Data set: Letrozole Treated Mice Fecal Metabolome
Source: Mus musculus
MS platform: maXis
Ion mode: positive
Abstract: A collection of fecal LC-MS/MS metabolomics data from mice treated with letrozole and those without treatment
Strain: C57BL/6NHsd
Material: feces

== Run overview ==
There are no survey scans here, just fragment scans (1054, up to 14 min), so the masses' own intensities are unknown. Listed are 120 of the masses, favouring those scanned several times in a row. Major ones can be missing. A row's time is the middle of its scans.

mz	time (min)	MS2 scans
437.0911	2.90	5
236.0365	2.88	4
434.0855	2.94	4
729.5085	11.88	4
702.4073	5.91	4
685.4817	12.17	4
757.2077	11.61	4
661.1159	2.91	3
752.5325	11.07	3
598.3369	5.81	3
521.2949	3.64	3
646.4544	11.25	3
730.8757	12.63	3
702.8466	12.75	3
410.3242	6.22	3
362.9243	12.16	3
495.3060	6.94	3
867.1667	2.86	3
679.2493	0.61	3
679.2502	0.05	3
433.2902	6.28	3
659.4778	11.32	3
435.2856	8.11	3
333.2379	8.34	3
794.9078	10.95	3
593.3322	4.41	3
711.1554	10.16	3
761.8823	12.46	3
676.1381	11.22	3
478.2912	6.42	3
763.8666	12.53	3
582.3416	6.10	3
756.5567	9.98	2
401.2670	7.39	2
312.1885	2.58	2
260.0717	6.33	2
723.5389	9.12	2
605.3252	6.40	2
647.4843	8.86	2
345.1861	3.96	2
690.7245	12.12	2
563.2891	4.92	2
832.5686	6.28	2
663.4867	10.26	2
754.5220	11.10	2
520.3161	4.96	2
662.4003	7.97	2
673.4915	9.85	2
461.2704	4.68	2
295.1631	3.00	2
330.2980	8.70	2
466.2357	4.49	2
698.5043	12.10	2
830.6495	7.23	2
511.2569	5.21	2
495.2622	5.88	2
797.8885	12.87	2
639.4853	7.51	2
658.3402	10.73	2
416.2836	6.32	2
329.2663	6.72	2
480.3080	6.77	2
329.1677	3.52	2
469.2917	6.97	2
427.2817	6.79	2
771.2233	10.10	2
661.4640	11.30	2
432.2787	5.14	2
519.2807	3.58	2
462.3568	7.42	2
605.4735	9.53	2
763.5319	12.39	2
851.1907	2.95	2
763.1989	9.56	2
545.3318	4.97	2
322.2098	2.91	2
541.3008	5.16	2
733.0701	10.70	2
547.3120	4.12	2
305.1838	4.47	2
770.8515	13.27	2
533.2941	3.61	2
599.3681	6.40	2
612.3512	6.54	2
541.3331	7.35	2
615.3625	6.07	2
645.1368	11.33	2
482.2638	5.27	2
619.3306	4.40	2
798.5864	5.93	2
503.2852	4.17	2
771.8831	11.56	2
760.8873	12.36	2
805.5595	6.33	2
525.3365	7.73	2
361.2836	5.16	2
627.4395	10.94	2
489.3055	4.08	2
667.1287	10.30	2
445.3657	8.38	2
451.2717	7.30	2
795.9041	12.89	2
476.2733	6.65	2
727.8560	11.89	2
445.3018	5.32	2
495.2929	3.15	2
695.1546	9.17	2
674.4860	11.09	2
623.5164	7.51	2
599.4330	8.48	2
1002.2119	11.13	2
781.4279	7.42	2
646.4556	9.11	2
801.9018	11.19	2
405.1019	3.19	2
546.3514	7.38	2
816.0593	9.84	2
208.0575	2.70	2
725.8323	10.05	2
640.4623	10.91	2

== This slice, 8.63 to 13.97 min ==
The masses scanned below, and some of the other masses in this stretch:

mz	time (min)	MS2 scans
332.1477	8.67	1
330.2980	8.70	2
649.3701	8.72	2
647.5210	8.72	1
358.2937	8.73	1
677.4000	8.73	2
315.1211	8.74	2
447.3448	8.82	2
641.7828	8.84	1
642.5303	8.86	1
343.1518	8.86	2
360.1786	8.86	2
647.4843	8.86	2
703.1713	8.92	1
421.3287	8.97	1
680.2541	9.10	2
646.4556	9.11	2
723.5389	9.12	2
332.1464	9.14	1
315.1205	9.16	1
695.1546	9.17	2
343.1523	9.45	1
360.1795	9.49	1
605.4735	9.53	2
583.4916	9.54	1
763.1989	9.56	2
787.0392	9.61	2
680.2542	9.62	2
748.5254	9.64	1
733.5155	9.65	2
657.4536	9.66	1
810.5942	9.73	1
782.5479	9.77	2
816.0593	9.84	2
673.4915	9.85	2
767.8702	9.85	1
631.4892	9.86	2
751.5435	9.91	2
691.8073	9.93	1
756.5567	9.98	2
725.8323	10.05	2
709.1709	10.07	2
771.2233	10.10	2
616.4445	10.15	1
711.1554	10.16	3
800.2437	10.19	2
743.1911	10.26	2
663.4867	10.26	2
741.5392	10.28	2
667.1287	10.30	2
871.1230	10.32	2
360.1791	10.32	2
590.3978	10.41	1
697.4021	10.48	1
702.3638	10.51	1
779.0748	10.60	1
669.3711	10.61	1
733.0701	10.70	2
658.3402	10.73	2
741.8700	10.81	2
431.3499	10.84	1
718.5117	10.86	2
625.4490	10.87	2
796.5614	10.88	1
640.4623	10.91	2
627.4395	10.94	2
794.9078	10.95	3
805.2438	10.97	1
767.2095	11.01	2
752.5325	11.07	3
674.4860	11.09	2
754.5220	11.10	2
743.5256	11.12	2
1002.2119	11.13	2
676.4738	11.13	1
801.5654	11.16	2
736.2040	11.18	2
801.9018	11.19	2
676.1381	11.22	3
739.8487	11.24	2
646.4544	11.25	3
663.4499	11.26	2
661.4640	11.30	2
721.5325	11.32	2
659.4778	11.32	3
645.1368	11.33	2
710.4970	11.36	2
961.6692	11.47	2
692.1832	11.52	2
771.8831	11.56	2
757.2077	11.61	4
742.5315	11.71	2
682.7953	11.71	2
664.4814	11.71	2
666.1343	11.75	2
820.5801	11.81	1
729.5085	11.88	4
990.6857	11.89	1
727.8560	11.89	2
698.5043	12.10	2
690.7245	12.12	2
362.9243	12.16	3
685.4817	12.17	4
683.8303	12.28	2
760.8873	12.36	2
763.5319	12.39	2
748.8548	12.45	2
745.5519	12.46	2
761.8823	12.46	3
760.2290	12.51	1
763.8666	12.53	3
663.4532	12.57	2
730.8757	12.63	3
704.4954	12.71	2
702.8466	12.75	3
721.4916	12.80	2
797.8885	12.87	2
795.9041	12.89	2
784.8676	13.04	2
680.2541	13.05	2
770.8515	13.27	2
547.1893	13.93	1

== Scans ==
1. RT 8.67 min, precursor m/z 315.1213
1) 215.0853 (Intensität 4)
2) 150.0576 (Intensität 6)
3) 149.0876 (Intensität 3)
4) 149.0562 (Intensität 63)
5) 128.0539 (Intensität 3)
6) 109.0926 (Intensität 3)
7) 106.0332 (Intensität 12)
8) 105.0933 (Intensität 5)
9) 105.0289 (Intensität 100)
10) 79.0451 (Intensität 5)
Tentative composition C18H19O5+. This spectrum alone may not be enough to confirm it. Some main peaks are unassigned, so the spectrum may be mixed.

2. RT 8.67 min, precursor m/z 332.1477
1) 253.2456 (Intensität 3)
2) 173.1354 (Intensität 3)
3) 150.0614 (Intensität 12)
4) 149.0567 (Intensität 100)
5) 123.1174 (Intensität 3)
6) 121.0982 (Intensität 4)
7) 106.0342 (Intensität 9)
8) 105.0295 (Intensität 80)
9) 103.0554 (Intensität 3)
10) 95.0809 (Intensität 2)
Tentative composition C18H22NO5+. This spectrum alone may not be enough to confirm it. Some main peaks are unassigned, so the spectrum may be mixed.

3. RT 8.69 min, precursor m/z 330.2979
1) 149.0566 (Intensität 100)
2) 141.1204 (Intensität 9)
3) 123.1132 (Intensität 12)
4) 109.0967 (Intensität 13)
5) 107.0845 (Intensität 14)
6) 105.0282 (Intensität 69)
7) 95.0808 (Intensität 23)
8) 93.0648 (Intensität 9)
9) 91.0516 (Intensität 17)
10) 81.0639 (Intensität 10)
Small ions: 107.0845 C8H11+.

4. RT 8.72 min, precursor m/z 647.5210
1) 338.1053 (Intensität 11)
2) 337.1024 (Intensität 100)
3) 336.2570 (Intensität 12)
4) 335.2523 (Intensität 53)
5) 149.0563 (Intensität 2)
The ion is C38H72NaO6+.

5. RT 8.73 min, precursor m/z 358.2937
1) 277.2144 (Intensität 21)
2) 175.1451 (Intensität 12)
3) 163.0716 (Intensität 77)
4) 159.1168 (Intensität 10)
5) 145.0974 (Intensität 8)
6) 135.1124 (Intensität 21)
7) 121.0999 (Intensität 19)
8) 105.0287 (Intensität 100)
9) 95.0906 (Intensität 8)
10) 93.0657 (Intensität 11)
Tentative composition C20H40NO4+. Some main peaks are unassigned, so the spectrum may be mixed.

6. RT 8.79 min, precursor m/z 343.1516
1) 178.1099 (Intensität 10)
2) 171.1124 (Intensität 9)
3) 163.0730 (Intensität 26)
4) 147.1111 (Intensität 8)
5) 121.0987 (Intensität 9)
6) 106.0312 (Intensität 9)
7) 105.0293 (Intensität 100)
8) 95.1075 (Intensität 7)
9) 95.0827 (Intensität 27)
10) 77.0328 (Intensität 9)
The ion is C20H23O5+. Some main peaks are unassigned, so the spectrum may be mixed.

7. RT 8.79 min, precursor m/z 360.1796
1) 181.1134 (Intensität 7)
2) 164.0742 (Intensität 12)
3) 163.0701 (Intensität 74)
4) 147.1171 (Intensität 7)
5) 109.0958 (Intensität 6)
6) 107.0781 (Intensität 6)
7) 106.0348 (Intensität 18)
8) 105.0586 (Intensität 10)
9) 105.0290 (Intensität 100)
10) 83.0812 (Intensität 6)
Tentative composition C20H26NO5+. This scan alone may not settle the call. Some main peaks are unassigned, so the spectrum may be mixed.

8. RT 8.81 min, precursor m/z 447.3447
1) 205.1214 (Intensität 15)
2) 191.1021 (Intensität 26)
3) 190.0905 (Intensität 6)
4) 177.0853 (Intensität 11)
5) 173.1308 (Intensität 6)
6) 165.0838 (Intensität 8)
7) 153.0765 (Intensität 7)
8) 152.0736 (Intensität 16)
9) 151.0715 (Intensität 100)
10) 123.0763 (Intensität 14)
The ion is C28H47O4+. This scan alone may not settle the call. Some main peaks are unassigned, so the spectrum may be mixed.

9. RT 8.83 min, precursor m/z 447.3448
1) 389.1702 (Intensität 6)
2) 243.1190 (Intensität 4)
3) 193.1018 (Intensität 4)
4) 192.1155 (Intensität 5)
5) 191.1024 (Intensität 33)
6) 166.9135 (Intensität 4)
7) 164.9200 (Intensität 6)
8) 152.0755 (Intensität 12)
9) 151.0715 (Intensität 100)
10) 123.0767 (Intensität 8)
The ion is C28H47O4+. This scan alone may not settle the call. Some main peaks are unassigned, so the spectrum may be mixed.

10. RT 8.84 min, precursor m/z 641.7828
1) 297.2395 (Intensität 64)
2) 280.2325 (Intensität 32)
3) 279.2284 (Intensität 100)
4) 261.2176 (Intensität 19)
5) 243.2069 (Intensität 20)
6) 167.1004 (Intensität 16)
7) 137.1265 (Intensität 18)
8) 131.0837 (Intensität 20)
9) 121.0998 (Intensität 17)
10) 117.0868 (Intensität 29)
Small ions: 131.0837 C10H11+, 121.0998 C9H13+.

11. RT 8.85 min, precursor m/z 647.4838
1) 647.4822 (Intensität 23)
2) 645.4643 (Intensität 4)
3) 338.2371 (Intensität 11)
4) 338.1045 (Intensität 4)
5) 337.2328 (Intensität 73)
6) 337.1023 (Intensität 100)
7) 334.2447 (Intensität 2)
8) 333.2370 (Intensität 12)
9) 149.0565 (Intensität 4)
Tentative composition C37H68NaO7+. Another ion of the same compound would help confirm this.

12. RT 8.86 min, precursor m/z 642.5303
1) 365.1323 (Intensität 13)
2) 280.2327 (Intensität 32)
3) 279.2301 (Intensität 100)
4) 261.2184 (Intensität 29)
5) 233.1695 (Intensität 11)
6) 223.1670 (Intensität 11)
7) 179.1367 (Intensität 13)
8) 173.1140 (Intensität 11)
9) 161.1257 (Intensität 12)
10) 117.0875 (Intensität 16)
Ion C37H72NO7+, likely [M+NH4]+ of C37H68O7; structure open. This scan alone may not settle the call. Confidence 0.72.
Peaks: m/z 279.2301 C18H31O2+; m/z 261.2184 C18H29O+; m/z 223.1670 C14H23O2+

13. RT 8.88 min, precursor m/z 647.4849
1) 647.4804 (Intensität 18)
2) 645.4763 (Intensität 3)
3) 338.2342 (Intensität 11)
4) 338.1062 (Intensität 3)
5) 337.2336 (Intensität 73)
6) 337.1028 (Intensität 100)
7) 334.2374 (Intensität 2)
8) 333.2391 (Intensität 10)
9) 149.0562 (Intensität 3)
Elutes with scan 12, and the two masses fit one molecule, C37H68O7, as [M+NH4]+ there and [M+Na]+ here. The ion is then C37H68NaO7+.

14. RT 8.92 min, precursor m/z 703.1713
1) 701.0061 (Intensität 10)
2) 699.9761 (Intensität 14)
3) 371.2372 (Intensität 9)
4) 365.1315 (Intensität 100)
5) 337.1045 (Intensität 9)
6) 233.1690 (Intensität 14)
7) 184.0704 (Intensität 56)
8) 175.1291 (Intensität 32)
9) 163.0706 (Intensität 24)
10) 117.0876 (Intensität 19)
Unknown.

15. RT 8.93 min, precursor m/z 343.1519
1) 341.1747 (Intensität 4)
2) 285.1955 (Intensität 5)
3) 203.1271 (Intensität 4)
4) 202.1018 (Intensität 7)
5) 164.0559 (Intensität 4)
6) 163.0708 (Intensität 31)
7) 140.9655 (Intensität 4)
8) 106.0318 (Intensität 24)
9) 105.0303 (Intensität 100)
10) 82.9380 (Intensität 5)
The ion is C20H23O5+. This scan alone may not settle the call. Some main peaks are unassigned, so the spectrum may be mixed.

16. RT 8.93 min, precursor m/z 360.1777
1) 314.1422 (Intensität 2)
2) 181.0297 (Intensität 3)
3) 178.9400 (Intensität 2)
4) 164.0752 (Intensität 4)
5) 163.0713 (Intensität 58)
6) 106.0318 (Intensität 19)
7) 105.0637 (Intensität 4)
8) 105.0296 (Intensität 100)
Tentative composition C20H26NO5+. This scan alone may not settle the call. Some main peaks are unassigned, so the spectrum may be mixed.

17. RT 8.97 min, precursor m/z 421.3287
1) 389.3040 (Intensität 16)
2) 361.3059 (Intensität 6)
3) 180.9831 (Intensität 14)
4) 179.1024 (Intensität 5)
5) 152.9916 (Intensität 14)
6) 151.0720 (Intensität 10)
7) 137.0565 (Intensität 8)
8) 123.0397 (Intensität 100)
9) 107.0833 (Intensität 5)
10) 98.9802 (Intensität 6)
Tentative composition C26H45O4+. Some main peaks are unassigned, so the spectrum may be mixed.

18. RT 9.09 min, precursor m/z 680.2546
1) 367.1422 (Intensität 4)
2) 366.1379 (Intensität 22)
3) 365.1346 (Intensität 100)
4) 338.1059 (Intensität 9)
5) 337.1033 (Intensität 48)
Tentative formulas, best first: C32H42NO15+, score 0.22.

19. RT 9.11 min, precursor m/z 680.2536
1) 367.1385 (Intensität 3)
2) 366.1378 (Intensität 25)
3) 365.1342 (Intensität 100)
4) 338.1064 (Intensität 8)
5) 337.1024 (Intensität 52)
Tentative formulas, best first: C32H42NO15+, score 0.33.

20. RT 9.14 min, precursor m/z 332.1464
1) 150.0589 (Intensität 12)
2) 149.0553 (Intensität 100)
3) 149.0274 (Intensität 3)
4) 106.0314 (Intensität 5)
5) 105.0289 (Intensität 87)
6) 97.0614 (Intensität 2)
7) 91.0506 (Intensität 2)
Tentative composition C18H22NO5+. Another ion of the same compound would help confirm this. Some main peaks are unassigned, so the spectrum may be mixed.

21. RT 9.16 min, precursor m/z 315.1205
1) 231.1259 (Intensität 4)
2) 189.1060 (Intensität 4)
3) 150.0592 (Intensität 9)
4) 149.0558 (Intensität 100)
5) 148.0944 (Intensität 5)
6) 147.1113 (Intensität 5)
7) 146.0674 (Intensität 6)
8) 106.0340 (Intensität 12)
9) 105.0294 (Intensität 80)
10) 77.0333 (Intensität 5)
The ion is C18H19O5+. This scan alone may not settle the call. Some main peaks are unassigned, so the spectrum may be mixed.

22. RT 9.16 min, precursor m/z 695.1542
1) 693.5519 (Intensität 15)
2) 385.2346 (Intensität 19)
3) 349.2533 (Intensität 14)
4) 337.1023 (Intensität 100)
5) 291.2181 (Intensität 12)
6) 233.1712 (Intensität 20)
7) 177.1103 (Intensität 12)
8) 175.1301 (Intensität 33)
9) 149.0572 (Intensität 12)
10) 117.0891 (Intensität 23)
Tentative formulas, best first: C29H31N2O18+, score 0.09.

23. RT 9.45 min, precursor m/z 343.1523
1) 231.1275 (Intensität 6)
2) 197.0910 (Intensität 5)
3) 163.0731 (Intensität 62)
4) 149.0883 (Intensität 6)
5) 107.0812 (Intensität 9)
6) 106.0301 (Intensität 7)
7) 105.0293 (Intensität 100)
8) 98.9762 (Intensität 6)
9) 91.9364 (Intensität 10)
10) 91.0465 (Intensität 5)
The ion is C20H23O5+. Some main peaks are unassigned, so the spectrum may be mixed.

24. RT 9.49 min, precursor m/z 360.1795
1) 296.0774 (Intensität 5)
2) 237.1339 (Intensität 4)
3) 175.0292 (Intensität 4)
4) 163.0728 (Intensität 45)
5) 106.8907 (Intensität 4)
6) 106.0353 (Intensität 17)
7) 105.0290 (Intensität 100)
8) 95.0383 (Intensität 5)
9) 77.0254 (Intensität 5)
Tentative composition C20H26NO5+. Some main peaks are unassigned, so the spectrum may be mixed.

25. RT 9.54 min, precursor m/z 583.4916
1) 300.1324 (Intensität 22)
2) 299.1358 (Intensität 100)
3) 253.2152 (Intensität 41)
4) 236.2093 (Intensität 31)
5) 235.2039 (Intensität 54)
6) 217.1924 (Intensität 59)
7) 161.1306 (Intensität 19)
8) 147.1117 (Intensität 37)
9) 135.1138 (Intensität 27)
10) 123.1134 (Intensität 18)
Small ions: 161.1306 C12H17+.

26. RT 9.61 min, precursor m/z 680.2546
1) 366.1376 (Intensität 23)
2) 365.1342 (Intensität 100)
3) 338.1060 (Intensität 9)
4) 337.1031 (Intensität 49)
Tentative formulas, best first: C32H42NO15+, score 0.27.

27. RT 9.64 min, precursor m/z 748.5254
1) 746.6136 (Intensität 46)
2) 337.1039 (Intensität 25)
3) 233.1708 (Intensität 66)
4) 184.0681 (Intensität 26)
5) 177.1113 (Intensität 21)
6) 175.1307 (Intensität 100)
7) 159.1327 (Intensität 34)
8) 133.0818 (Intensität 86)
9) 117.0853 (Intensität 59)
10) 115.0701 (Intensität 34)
Tentative composition C43H75NO7P+.

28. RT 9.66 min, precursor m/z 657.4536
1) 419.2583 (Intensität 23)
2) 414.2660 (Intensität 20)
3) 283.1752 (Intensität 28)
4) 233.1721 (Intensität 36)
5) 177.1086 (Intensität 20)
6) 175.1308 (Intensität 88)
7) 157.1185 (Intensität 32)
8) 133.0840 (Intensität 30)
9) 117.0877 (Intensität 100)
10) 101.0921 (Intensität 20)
Tentative composition C34H66NaO10+. This spectrum alone may not be enough to confirm it.

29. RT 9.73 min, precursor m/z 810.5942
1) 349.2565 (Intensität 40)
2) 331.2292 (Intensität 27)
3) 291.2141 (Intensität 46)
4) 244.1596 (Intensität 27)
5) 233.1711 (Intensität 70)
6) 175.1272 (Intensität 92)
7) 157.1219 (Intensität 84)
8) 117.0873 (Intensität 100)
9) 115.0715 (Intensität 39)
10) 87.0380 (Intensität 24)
Tentative composition C46H85NO8P+. This scan alone may not settle the call.

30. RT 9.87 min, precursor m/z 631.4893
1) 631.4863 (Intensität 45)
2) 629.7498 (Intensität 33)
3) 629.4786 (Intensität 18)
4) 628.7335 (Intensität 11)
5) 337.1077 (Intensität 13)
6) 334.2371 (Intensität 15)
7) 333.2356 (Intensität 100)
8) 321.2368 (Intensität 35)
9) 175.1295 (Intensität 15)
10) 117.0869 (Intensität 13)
Tentative composition C37H68NaO6+. This scan alone may not settle the call.

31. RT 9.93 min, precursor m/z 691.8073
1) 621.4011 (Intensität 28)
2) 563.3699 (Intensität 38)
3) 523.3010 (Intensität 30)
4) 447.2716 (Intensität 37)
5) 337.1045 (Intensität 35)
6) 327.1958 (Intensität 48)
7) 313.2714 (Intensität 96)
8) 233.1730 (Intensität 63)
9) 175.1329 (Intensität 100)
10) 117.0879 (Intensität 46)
Not annotated.

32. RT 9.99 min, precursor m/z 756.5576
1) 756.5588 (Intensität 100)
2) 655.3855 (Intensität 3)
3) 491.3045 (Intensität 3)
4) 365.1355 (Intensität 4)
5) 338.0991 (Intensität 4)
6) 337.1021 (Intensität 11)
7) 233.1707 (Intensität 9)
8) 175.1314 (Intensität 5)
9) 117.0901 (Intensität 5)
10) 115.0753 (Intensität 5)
Small ions: 117.0901 C6H13O2+.

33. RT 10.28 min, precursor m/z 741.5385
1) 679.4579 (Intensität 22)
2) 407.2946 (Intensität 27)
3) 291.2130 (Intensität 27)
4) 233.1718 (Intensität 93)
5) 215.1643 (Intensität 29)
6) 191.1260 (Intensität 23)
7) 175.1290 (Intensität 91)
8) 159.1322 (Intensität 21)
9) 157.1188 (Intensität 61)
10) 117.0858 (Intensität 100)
No annotation.

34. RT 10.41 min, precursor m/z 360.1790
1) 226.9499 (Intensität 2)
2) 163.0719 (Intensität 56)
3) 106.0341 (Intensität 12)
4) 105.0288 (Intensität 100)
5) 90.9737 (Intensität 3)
Tentative composition C20H26NO5+. This scan alone may not settle the call. Some main peaks are unassigned, so the spectrum may be mixed.

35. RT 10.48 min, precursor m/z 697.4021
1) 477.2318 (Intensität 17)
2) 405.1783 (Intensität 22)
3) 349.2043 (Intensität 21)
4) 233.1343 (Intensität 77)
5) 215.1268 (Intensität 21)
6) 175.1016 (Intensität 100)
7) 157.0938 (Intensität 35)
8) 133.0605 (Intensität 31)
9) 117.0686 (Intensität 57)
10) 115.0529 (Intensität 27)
Small ions: 117.0686 C9H9+, 115.0529 C9H7+.

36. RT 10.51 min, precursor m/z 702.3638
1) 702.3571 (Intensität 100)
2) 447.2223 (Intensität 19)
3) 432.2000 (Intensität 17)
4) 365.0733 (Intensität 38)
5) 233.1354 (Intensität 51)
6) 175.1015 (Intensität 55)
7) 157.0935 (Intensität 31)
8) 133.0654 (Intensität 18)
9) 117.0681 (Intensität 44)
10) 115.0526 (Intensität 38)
Small ions: 117.0681 C9H9+, 115.0526 C9H7+.

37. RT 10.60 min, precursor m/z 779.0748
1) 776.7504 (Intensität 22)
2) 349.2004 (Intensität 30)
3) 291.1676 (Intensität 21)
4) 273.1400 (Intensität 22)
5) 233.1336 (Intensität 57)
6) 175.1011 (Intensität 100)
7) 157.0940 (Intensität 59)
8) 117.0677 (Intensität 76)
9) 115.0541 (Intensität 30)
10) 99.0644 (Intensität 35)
Small ions: 99.0644 C3H7N4+.

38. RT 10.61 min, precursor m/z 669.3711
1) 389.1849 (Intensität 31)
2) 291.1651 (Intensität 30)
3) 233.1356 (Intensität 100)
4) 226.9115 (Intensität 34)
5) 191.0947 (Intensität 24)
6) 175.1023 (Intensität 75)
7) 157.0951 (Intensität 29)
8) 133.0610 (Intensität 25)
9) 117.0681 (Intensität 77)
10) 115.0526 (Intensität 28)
Small ions: 117.0681 C9H9+, 115.0526 C9H7+.

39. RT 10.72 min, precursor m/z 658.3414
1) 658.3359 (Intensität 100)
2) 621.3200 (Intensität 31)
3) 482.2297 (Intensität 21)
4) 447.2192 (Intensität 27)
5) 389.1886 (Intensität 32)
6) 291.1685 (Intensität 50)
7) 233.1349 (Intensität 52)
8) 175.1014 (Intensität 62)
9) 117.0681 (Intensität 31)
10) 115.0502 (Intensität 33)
Small ions: 117.0681 C9H9+.

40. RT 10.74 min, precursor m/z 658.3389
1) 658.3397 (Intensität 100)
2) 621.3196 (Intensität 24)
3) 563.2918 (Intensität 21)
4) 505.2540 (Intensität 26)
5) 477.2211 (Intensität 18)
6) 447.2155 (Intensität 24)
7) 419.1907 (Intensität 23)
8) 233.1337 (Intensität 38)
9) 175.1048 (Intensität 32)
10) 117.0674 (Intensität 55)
Not annotated.

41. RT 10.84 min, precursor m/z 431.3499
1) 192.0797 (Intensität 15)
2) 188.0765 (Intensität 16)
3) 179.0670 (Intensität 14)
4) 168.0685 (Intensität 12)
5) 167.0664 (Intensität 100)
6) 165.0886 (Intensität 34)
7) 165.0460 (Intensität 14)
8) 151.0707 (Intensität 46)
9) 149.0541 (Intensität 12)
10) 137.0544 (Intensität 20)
Tentative composition C28H47O3+. Some main peaks are unassigned, so the spectrum may be mixed.

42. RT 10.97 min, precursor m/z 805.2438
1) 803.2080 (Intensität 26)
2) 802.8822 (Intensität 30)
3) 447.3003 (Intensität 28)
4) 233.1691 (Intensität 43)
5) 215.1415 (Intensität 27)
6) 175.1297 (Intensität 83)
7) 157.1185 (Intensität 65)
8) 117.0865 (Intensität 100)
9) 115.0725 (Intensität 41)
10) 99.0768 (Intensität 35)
Not annotated.

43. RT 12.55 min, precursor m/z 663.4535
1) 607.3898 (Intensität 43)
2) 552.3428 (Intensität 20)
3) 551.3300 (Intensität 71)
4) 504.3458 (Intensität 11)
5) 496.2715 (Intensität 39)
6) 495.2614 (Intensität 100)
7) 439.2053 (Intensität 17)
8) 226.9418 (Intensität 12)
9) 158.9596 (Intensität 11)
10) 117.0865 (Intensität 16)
[M+H]+ of C42H63O4P; a weak lead is Tris(2,4-di-tert-butylphenyl)phosphate, CC(C)(C)c1ccc(OP(=O)(Oc2ccc(C(C)(C)C)cc2C(C)(C)C)Oc2ccc(C(C)(C)C)cc2C(C)(C)C)c(C(C)(C)C)c1 or something close to it.

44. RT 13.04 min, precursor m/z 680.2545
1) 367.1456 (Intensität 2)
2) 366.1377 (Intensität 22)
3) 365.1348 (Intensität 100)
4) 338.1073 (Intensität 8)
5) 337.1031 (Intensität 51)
Tentative formulas, best first: C30H43NNaO15+, score 0.08.

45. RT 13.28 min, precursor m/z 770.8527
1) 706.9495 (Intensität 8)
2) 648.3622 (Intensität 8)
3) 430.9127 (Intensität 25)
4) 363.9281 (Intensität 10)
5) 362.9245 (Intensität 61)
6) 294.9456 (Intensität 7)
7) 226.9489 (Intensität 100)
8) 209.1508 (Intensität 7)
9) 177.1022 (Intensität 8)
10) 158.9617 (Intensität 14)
Likely salt cluster ion. This scan alone may not settle the call. Confidence 0.88.

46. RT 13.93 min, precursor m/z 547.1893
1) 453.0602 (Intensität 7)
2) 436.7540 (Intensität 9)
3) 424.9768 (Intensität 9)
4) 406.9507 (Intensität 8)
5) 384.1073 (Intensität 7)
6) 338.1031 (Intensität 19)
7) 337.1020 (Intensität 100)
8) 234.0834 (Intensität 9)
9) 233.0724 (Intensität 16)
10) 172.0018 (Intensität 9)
Tentative composition C30H31N2O6S+. Confidence 0.53.
Peaks: m/z 233.0724 C12H13N2OS+
Structure candidates for C30H30N2O6S [M+H]+, most likely first: CCOC(Cc1ccc(OCc2ccc(Sc3ccc(-c4cc(C(=O)NC)no4)cc3)cc2C)cc1)C(=O)O, p=0.22; none of these, p=0.78

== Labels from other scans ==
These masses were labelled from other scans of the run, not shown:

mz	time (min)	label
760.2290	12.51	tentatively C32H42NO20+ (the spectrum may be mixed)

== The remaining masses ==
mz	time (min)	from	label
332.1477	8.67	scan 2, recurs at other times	tentatively C18H22NO5+ (the spectrum may be mixed) (perhaps background, or a peak's tail)
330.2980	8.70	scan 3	unassigned
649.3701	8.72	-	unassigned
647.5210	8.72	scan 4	probably C38H72NaO6+
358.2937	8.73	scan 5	tentatively C20H40NO4+ (the spectrum may be mixed)
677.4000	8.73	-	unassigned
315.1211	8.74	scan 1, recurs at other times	tentatively C18H19O5+ (the spectrum may be mixed) (perhaps background, or a peak's tail)
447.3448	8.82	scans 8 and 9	probably C28H47O4+ (the spectrum may be mixed)
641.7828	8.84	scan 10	unassigned
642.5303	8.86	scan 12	probably C37H68O7 [M+NH4]+
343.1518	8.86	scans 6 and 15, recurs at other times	probably C20H23O5+ (the spectrum may be mixed) (perhaps background, or a peak's tail)
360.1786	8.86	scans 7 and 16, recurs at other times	tentatively C20H26NO5+ (the spectrum may be mixed) (perhaps background, or a peak's tail)
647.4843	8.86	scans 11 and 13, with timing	probably [M+Na]+ of the molecule that gives 642.5303 (C37H68O7)
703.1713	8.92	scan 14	unassigned
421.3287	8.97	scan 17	tentatively C26H45O4+ (the spectrum may be mixed)
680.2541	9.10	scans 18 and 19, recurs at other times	unassigned (perhaps background, or a peak's tail)
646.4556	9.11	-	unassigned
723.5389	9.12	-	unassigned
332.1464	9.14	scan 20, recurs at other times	tentatively C18H22NO5+ (the spectrum may be mixed) (perhaps background, or a peak's tail)
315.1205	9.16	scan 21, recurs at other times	probably C18H19O5+ (the spectrum may be mixed) (perhaps background, or a peak's tail)
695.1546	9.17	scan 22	unassigned
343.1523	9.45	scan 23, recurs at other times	probably C20H23O5+ (the spectrum may be mixed) (perhaps background, or a peak's tail)
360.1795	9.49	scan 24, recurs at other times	tentatively C20H26NO5+ (the spectrum may be mixed) (perhaps background, or a peak's tail)
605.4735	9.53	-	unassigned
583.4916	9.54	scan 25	unassigned
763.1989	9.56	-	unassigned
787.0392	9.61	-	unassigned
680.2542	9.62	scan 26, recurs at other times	unassigned (perhaps background, or a peak's tail)
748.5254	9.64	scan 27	tentatively C43H75NO7P+
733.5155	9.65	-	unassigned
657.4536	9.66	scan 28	tentatively C34H66NaO10+
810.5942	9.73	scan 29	tentatively C46H85NO8P+
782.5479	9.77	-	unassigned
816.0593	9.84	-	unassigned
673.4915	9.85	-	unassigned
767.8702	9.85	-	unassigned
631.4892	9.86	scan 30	tentatively C37H68NaO6+
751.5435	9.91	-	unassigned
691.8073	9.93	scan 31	unassigned
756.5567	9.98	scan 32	unassigned
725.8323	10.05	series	likely an ethoxylated polymer, one of a series with steps of C2H4O
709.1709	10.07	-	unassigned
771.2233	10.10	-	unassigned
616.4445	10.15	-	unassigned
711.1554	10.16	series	likely an ethoxylated polymer, one of a series with steps of C2H4O
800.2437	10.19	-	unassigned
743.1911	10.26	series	likely an ethoxylated polymer, one of a series with steps of C2H4O
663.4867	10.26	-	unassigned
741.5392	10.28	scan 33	unassigned
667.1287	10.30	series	likely an ethoxylated polymer, one of a series with steps of C2H4O
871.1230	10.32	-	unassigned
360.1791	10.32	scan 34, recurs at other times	tentatively C20H26NO5+ (the spectrum may be mixed) (perhaps background, or a peak's tail)
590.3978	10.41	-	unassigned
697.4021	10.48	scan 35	unassigned
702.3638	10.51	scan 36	unassigned
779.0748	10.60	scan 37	unassigned
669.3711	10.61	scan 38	unassigned
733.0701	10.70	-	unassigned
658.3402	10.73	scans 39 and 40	unassigned
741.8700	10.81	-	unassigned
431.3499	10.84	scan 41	tentatively C28H47O3+ (the spectrum may be mixed)
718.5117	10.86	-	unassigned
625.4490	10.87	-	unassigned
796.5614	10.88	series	likely an ethoxylated polymer, one of a series with steps of C2H4O
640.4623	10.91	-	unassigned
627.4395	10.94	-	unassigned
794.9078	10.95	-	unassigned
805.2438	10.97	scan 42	unassigned
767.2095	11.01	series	likely an ethoxylated polymer, one of a series with steps of C2H4O
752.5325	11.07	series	likely an ethoxylated polymer, one of a series with steps of C2H4O
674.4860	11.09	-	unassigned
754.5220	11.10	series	likely an ethoxylated polymer, one of a series with steps of C2H4O
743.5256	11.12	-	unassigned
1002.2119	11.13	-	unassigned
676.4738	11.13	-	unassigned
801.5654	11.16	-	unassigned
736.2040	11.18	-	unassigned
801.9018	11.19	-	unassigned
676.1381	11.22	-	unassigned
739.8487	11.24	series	likely an ethoxylated polymer, one of a series with steps of C2H4O
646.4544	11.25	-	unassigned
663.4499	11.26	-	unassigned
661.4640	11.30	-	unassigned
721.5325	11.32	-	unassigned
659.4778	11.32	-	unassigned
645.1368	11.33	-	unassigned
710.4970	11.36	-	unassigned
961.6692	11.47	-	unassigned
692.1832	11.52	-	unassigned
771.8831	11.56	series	likely an ethoxylated polymer, one of a series with steps of C2H4O
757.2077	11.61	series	likely an ethoxylated polymer, one of a series with steps of C2H4O
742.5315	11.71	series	likely an ethoxylated polymer, one of a series with steps of C2H4O
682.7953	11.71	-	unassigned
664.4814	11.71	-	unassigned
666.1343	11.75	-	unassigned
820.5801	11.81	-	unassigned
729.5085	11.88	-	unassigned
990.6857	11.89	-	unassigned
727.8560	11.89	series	likely an ethoxylated polymer, one of a series with steps of C2H4O
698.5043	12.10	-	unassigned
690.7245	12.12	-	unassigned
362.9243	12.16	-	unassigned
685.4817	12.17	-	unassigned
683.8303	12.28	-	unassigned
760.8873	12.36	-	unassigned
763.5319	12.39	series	likely an ethoxylated polymer, one of a series with steps of C2H4O
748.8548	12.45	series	likely an ethoxylated polymer, one of a series with steps of C2H4O
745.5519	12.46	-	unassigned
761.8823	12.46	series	likely an ethoxylated polymer, one of a series with steps of C2H4O
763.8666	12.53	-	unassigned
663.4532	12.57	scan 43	tentatively Tris(2,4-di-tert-butylphenyl)phosphate or an isomer, C42H63O4P [M+H]+, usually a lab contaminant
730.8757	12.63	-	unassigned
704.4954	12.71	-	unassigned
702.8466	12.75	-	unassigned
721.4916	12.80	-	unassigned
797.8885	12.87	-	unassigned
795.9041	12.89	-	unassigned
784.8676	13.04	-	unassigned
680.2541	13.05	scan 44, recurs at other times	unassigned (perhaps background, or a peak's tail)
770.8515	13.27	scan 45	probably a salt cluster ion
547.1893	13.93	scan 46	tentatively C30H31N2O6S+

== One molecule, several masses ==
- At 8.86 min, 2 masses probably come from one molecule, C37H68O7: 642.5303 [M+NH4]+ and 647.4843 [M+Na]+.